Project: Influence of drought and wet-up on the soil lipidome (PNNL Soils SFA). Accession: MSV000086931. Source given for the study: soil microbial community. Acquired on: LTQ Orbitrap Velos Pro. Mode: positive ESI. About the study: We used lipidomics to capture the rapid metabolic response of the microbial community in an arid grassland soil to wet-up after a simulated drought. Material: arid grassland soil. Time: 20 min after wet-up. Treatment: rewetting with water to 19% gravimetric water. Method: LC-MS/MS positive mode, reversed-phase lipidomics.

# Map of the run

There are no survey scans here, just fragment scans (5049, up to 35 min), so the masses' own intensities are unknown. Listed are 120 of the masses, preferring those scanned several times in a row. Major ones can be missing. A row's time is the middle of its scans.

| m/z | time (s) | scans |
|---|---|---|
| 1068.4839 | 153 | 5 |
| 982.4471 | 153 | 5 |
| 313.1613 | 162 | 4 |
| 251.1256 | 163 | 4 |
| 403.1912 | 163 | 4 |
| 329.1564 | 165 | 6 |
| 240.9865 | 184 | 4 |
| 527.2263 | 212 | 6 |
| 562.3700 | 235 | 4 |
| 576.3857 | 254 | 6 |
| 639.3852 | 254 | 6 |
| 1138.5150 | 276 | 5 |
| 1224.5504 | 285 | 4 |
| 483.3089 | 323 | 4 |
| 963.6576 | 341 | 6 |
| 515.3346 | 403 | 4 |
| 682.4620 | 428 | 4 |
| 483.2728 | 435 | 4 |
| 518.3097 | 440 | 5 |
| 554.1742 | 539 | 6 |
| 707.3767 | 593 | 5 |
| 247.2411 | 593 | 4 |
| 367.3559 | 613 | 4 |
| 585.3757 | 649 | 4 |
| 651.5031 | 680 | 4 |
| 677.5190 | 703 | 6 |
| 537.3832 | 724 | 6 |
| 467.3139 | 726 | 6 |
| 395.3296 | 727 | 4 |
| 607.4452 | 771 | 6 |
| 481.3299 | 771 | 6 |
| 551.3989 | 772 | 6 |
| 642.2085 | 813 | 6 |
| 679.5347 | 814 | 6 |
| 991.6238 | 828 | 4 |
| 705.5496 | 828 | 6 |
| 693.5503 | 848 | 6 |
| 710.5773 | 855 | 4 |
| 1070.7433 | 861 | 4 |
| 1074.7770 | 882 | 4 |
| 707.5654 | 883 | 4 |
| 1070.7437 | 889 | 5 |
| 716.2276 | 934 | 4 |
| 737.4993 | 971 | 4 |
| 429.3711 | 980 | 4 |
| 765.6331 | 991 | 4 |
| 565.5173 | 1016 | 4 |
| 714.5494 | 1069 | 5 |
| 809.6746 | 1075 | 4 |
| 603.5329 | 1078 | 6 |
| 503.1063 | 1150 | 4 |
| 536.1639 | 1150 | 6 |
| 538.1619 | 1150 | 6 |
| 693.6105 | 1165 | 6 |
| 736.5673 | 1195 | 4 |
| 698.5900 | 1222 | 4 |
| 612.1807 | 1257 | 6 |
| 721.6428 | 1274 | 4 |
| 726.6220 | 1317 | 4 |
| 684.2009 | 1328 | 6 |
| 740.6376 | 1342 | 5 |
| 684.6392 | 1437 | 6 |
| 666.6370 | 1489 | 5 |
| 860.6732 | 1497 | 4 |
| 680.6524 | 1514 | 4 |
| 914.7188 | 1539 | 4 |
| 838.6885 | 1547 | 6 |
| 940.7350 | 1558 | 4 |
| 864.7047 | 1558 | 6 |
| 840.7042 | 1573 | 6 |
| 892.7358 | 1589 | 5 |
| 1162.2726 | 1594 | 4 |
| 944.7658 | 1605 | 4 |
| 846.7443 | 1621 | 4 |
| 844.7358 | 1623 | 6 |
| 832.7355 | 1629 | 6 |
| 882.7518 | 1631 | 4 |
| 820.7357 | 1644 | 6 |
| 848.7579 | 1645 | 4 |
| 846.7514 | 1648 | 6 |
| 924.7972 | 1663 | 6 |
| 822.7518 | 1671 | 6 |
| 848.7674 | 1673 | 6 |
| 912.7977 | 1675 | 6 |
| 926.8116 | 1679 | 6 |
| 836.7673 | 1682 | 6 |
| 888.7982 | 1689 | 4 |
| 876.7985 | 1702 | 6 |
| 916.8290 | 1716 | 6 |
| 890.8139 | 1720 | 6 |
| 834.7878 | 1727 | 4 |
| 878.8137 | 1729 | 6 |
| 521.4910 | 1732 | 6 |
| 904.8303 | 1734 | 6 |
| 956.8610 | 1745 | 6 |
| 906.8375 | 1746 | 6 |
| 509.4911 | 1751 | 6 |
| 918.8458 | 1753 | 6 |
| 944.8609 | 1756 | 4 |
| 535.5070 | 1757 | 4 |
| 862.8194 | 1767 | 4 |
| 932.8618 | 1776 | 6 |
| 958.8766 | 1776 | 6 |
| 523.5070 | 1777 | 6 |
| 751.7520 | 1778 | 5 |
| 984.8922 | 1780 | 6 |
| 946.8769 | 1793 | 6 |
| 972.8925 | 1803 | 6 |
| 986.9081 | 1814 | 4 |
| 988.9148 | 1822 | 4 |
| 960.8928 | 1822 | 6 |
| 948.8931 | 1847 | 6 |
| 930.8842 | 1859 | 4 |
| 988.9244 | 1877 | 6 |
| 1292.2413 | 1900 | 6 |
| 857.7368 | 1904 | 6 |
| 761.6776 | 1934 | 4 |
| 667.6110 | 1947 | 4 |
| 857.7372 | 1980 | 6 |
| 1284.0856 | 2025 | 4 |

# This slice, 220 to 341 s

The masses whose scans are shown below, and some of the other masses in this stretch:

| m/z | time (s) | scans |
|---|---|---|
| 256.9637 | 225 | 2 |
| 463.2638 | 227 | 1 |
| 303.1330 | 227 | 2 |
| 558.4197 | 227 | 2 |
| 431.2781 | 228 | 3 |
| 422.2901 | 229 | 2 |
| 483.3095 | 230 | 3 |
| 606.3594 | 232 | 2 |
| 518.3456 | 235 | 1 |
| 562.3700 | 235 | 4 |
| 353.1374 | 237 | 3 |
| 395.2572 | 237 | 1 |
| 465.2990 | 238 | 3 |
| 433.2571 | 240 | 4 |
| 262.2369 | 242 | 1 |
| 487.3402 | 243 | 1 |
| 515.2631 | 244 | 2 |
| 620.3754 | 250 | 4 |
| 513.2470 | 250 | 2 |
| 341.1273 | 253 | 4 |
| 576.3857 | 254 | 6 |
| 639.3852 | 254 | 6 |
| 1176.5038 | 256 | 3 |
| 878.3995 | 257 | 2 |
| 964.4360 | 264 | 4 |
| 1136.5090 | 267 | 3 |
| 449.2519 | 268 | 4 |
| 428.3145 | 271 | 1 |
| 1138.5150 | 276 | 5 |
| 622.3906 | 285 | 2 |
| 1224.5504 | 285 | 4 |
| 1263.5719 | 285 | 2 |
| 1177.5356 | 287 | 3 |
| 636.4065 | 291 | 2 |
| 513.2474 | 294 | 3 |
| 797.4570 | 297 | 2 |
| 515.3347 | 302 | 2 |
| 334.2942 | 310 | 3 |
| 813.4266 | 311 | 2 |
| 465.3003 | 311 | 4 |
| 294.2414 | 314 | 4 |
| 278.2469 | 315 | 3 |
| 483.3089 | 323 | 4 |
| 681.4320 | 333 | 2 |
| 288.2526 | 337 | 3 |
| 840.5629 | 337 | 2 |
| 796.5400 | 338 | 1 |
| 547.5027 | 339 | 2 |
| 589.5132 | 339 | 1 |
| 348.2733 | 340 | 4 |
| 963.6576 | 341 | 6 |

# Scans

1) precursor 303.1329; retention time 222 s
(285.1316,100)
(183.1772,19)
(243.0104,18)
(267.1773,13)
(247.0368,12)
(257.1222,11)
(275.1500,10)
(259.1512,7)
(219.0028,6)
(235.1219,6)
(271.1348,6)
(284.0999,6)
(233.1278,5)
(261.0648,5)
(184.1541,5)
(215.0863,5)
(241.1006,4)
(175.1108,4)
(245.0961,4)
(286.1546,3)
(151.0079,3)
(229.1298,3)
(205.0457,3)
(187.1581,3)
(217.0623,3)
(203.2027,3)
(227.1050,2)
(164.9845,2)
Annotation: Best ion formula, uncertain: C16H19N2O4+. A better scan would help confirm this. Some main peaks are unassigned, so the spectrum may be mixed.

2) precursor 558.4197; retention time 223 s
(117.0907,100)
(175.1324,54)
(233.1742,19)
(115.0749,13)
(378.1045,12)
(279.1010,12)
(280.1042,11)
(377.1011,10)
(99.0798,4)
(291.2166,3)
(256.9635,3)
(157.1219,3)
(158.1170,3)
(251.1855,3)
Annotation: Tentatively PPG (9), CC(O)COC(C)COC(C)COC(C)COC(C)COC(C)COC(C)COC(C)COC(C)CO (C27H56O10, [M+NH4]+). Class: Organooxygen compounds.
Peak formulas, by exact mass:
115.0749 C6H11O2+
117.0907 C6H13O2+
175.1324 C9H19O3+
233.1742 C12H25O4+
Candidates for C27H56O10 [M+NH4]+, with the chance of each:
PPG (9), CC(O)COC(C)COC(C)COC(C)COC(C)COC(C)COC(C)COC(C)COC(C)CO, p=0.65
none of these, p=0.35

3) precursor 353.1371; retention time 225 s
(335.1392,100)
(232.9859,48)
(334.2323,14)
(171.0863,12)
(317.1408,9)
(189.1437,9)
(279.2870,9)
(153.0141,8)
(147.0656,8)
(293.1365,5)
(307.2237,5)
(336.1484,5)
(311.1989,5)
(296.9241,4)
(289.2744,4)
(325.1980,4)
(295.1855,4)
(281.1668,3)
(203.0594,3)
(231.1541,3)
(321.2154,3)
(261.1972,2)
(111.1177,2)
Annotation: The ion is C21H21O5+. A better scan would help confirm this. Some main peaks are unassigned, so the spectrum may be mixed.

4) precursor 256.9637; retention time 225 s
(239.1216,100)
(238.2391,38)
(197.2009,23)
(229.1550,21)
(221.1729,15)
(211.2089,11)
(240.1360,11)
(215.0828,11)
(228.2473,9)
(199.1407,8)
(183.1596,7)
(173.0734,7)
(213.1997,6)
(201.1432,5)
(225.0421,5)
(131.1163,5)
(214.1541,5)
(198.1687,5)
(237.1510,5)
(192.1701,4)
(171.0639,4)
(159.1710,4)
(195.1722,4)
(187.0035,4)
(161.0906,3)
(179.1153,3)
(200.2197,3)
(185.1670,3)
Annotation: Reads as inorganic or metal-containing ion. A better scan would help confirm this.

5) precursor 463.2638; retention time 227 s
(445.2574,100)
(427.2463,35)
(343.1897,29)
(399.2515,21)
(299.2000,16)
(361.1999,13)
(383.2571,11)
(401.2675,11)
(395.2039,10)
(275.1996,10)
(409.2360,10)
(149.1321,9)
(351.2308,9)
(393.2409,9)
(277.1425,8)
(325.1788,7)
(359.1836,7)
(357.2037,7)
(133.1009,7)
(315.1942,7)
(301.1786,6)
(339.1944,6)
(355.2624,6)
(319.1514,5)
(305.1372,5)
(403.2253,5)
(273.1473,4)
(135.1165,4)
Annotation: By mass alone: 149.1321 C11H17+, 133.1009 C10H13+. No formula scored well. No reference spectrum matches.

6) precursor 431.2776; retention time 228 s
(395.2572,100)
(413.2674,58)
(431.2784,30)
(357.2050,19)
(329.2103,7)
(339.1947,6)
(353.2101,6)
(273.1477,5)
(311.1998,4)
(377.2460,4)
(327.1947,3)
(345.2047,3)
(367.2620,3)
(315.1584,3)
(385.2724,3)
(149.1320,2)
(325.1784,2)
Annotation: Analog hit: a known compound | CC1CC2OC3(OC2C(C)(C)O)C1C1(C)CCC24CC25CCC(O)C(C)(C)C5CC=C4C1(C)C3O | [M+H]+ | delta -56.0626 | -C4H8. Likely C26H38O5, observed as [M+H]+. The scaffold is a hypothesis.
Peak formulas, by exact mass:
367.2620 C25H35O2+ loss of CH2O2 + H2O
377.2460 C26H33O2+ loss of 3 H2O
395.2572 C26H35O3+ loss of 2 H2O
413.2674 C26H37O4+ loss of H2O
431.2784 precursor

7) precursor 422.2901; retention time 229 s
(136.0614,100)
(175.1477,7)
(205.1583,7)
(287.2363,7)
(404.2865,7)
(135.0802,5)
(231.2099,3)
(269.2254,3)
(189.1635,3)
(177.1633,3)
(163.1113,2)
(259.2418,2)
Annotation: By mass alone: 136.0614 C5H6N5+. Ranked ion formulas (unconfirmed): C25H36N5O+ 0.24. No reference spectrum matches.

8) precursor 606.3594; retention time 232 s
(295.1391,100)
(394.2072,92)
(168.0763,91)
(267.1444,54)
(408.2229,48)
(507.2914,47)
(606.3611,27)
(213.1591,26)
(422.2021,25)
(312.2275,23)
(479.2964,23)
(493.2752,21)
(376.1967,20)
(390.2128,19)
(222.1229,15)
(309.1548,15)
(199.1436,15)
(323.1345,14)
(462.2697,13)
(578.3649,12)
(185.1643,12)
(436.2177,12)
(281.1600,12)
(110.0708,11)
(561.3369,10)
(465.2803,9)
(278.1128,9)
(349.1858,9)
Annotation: Mass differences fit CO to 578.3649. By mass alone: 168.0763 C7H10N3O2+, 110.0708 C5H8N3+. No formula scored well. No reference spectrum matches.

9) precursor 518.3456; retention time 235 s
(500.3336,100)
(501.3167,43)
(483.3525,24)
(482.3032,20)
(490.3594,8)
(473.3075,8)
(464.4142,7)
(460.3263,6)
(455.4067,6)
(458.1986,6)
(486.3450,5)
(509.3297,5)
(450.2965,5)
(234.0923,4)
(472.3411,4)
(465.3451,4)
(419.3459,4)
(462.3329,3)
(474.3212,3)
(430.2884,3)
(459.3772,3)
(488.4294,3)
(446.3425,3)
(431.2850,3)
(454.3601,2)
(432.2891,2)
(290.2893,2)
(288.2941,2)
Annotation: Best ion formula, uncertain: C30H48NO6+. A better scan would help confirm this.
Peak formulas, by exact mass:
472.3411 C29H46NO4+ loss of CH2O2
482.3032 C30H42O5+•
500.3336 C30H46NO5+ loss of H2O

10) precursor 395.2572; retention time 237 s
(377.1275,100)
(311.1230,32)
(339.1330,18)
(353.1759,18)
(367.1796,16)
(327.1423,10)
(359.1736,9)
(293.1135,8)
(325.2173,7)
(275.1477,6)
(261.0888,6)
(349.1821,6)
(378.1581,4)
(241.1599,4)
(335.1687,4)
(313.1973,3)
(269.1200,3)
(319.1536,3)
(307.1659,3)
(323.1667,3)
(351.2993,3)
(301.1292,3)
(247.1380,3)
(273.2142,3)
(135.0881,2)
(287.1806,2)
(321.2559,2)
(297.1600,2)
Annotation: The ion is C26H35O3+. Another ion of the same compound would help confirm this. Some main peaks are unassigned, so the spectrum may be mixed.

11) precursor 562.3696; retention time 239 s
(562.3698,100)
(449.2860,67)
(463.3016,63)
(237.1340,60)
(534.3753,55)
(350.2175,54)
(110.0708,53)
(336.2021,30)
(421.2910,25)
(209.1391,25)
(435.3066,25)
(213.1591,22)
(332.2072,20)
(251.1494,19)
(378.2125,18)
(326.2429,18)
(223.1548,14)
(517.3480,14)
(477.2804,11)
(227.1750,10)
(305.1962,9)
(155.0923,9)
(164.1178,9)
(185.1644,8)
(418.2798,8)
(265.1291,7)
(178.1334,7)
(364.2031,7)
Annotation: Ion C28H48N7O5+, likely [M+H]+ of C28H47N7O5; structure open.
Peak formulas, by exact mass:
110.0708 C5H8N3+
155.0923 C6H11N4O+
164.1178 C9H14N3+
178.1334 C10H16N3+
185.1644 C10H21N2O+
209.1391 C10H17N4O+
213.1591 C11H21N2O2+
223.1548 C11H19N4O+
227.1750 C12H23N2O2+
237.1340 C11H17N4O2+
251.1494 C12H19N4O2+
265.1291 C12H17N4O3+
305.1962 C16H25N4O2+
326.2429 C17H32N3O3+
332.2072 C17H26N5O2+
336.2021 C16H26N5O3+
350.2175 C17H28N5O3+
378.2125 C18H28N5O4+
418.2798 C22H36N5O3+
421.2910 C21H37N6O3+
435.3066 C22H39N6O3+
449.2860 C22H37N6O4+
463.3016 C23H39N6O4+ loss of C5H9NO
477.2804 C23H37N6O5+ loss of C5H11N
517.3480 C27H45N6O4+ loss of CH3NO
534.3753 C27H48N7O4+ loss of CO
562.3698 precursor

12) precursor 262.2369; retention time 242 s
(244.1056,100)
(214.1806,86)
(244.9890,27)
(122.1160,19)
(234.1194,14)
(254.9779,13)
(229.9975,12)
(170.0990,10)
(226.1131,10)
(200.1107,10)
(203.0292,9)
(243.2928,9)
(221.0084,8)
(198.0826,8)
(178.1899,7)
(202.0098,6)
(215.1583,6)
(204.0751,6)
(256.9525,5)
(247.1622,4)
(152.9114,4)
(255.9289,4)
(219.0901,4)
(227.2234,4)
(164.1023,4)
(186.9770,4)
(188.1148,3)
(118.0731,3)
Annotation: Best ion formula, uncertain: C14H32NO3+. Some main peaks are unassigned, so the spectrum may be mixed.

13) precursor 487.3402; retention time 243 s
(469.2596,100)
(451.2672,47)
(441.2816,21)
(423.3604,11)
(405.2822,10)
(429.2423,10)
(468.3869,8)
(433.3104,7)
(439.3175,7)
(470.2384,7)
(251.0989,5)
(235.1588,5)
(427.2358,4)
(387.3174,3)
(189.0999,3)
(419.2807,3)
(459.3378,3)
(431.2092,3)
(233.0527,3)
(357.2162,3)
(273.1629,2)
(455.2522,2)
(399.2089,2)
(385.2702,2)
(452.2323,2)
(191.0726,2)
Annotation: Best ion formula, uncertain: C30H47O5+. Some main peaks are unassigned, so the spectrum may be mixed.

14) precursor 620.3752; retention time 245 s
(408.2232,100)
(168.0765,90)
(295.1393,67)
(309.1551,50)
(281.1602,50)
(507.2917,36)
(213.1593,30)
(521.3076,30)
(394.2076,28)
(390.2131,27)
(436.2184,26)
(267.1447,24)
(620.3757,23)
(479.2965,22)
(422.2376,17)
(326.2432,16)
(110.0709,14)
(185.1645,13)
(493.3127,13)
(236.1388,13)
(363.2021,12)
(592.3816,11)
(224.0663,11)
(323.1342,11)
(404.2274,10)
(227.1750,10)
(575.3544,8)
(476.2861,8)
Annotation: Mass differences fit CO to 592.3816. By mass alone: 110.0709 C5H8N3+. No formula scored well. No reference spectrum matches.

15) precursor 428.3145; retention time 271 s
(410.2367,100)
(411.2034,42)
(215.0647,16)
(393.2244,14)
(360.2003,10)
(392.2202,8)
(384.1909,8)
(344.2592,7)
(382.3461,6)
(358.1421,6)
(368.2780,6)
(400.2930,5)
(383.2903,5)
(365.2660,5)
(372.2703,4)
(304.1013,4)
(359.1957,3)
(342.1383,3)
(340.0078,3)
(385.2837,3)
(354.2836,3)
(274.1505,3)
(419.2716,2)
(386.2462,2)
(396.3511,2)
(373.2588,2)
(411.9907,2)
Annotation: Best ion formula, uncertain: C27H42NO3+. A better scan would help confirm this. Some main peaks are unassigned, so the spectrum may be mixed.

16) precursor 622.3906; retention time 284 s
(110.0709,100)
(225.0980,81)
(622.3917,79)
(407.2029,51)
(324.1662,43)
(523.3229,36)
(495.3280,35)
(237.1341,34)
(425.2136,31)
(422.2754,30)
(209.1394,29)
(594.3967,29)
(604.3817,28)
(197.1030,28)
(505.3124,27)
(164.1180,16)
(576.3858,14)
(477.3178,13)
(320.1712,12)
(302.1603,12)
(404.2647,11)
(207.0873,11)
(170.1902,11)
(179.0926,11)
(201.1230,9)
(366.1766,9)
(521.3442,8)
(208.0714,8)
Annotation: Ion C30H52N7O7+, likely [M+H]+ of C30H51N7O7; structure open. Class: Carboxylic acids and derivatives.
Peak formulas, by exact mass:
110.0709 C5H8N3+
164.1180 C9H14N3+
170.1902 C11H24N+
179.0926 C8H11N4O+
197.1030 C8H13N4O2+
201.1230 C9H17N2O3+
207.0873 C9H11N4O2+
208.0714 C9H10N3O3+
209.1394 C10H17N4O+
225.0980 C9H13N4O3+
237.1341 C11H17N4O2+
302.1603 C15H20N5O2+
320.1712 C15H22N5O3+
324.1662 C14H22N5O4+
366.1766 C16H24N5O5+
407.2029 C18H27N6O5+
422.2754 C21H36N5O4+
425.2136 C18H29N6O6+
523.3229 C25H43N6O6+ loss of C5H9NO
576.3858 C29H50N7O5+ loss of CH2O2
594.3967 C29H52N7O6+ loss of CO
604.3817 C30H50N7O6+ loss of H2O
622.3917 precursor

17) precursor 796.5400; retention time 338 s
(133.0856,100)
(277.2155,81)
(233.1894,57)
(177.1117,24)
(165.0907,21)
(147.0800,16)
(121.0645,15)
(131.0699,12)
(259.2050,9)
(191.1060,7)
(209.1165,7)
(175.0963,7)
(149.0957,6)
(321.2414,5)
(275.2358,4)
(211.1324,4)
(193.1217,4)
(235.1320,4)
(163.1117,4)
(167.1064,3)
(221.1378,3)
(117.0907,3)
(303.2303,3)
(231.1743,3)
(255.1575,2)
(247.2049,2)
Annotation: Ion C40H78NO14+, likely [M+NH4]+ of C40H74O14; structure open.
Peak formulas, by exact mass:
121.0645 C8H9O+
131.0699 C6H11O3+
133.0856 C6H13O3+
147.0800 C10H11O+
149.0957 C10H13O+
165.0907 C10H13O2+
175.0963 C8H15O4+
177.1117 C8H17O4+
191.1060 C12H15O2+
209.1165 C12H17O3+
233.1894 C16H25O+
259.2050 C18H27O+
275.2358 C19H31O+
277.2155 C18H29O2+
321.2414 C20H33O3+
Candidates for C40H74O14 [M+NH4]+, with the chance of each:
Triton X-100.13, CC(C)(C)CC(C)(C)c1ccc(OCCOCCOCCOCCOCCOCCOCCOCCOCCOCCOCCOCCOCCO)cc1, p=0.46
CCCCCCCCc1ccc(OCCOCCOCCOCCOCCOCCOCCOCCOCCOCCOCCOCCOCCO)cc1, p=0.13
none of these, p=0.41

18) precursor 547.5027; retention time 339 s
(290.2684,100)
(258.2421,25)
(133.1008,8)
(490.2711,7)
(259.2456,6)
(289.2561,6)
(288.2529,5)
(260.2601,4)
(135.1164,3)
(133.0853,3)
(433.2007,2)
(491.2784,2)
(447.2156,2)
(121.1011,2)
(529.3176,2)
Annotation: Ranked ion formulas (unconfirmed): C31H67N2O5+ 0.65. The first would be C31H63NO5 as [M+NH4]+. If C31H67N2O5+: peaks explained: 290.2684 C16H36NO3+, 288.2529 C16H34NO3+, 258.2421 C15H32NO2+, 133.1008 C10H13+. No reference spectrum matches.

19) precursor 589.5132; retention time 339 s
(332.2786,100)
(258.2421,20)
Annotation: Ranked ion formulas (unconfirmed): C33H69N2O6+ 0.83. If C33H69N2O6+: fragments: 332.2786 C18H38NO4+, 258.2421 C15H32NO2+. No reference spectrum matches.

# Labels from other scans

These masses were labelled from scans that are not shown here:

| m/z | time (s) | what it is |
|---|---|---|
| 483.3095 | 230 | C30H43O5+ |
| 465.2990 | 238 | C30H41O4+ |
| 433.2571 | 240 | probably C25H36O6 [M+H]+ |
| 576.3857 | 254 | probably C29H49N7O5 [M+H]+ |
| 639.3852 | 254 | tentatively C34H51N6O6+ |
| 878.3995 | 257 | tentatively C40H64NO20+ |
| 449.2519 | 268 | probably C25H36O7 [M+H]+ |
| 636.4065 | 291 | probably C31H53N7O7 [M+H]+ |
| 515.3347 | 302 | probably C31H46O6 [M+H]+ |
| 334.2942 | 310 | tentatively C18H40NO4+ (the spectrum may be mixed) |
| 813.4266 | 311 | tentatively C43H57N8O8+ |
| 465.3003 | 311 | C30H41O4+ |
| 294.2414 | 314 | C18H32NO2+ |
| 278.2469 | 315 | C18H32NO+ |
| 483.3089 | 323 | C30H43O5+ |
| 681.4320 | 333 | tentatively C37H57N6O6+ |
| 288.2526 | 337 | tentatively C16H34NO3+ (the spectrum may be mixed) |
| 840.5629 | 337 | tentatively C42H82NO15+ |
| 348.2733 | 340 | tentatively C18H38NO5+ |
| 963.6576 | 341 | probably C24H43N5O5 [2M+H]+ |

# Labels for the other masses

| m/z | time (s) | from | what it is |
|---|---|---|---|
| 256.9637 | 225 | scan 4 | probably an inorganic or metal-containing ion |
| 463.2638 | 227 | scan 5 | unknown |
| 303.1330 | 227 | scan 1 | tentatively C16H19N2O4+ (the spectrum may be mixed) |
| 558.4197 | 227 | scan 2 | tentatively PPG (9), C27H56O10 [M+NH4]+, usually a lab contaminant |
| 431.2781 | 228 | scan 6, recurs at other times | probably C26H38O5 [M+H]+ (perhaps background, or a peak's tail) |
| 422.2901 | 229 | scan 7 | unknown |
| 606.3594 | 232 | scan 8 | unknown |
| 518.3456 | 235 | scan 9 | tentatively C30H48NO6+ |
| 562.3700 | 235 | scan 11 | probably C28H47N7O5 [M+H]+ |
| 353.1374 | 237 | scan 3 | probably C21H21O5+ (the spectrum may be mixed) |
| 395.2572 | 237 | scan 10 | probably C26H35O3+ (the spectrum may be mixed) |
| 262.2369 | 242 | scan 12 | tentatively C14H32NO3+ (the spectrum may be mixed) |
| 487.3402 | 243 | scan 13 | tentatively C30H47O5+ (the spectrum may be mixed) |
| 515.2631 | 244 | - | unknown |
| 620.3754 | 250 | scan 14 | unknown |
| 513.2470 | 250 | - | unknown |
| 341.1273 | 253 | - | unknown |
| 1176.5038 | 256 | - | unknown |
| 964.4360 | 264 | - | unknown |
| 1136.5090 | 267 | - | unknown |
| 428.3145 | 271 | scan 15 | tentatively C27H42NO3+ (the spectrum may be mixed) |
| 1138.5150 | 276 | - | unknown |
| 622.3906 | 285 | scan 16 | probably C30H51N7O7 [M+H]+ |
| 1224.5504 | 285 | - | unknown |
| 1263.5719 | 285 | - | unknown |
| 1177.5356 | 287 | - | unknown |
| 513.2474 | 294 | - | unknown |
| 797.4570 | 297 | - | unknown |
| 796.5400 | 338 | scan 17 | probably C40H74O14 [M+NH4]+ |
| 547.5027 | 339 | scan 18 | unknown |
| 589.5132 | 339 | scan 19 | unknown |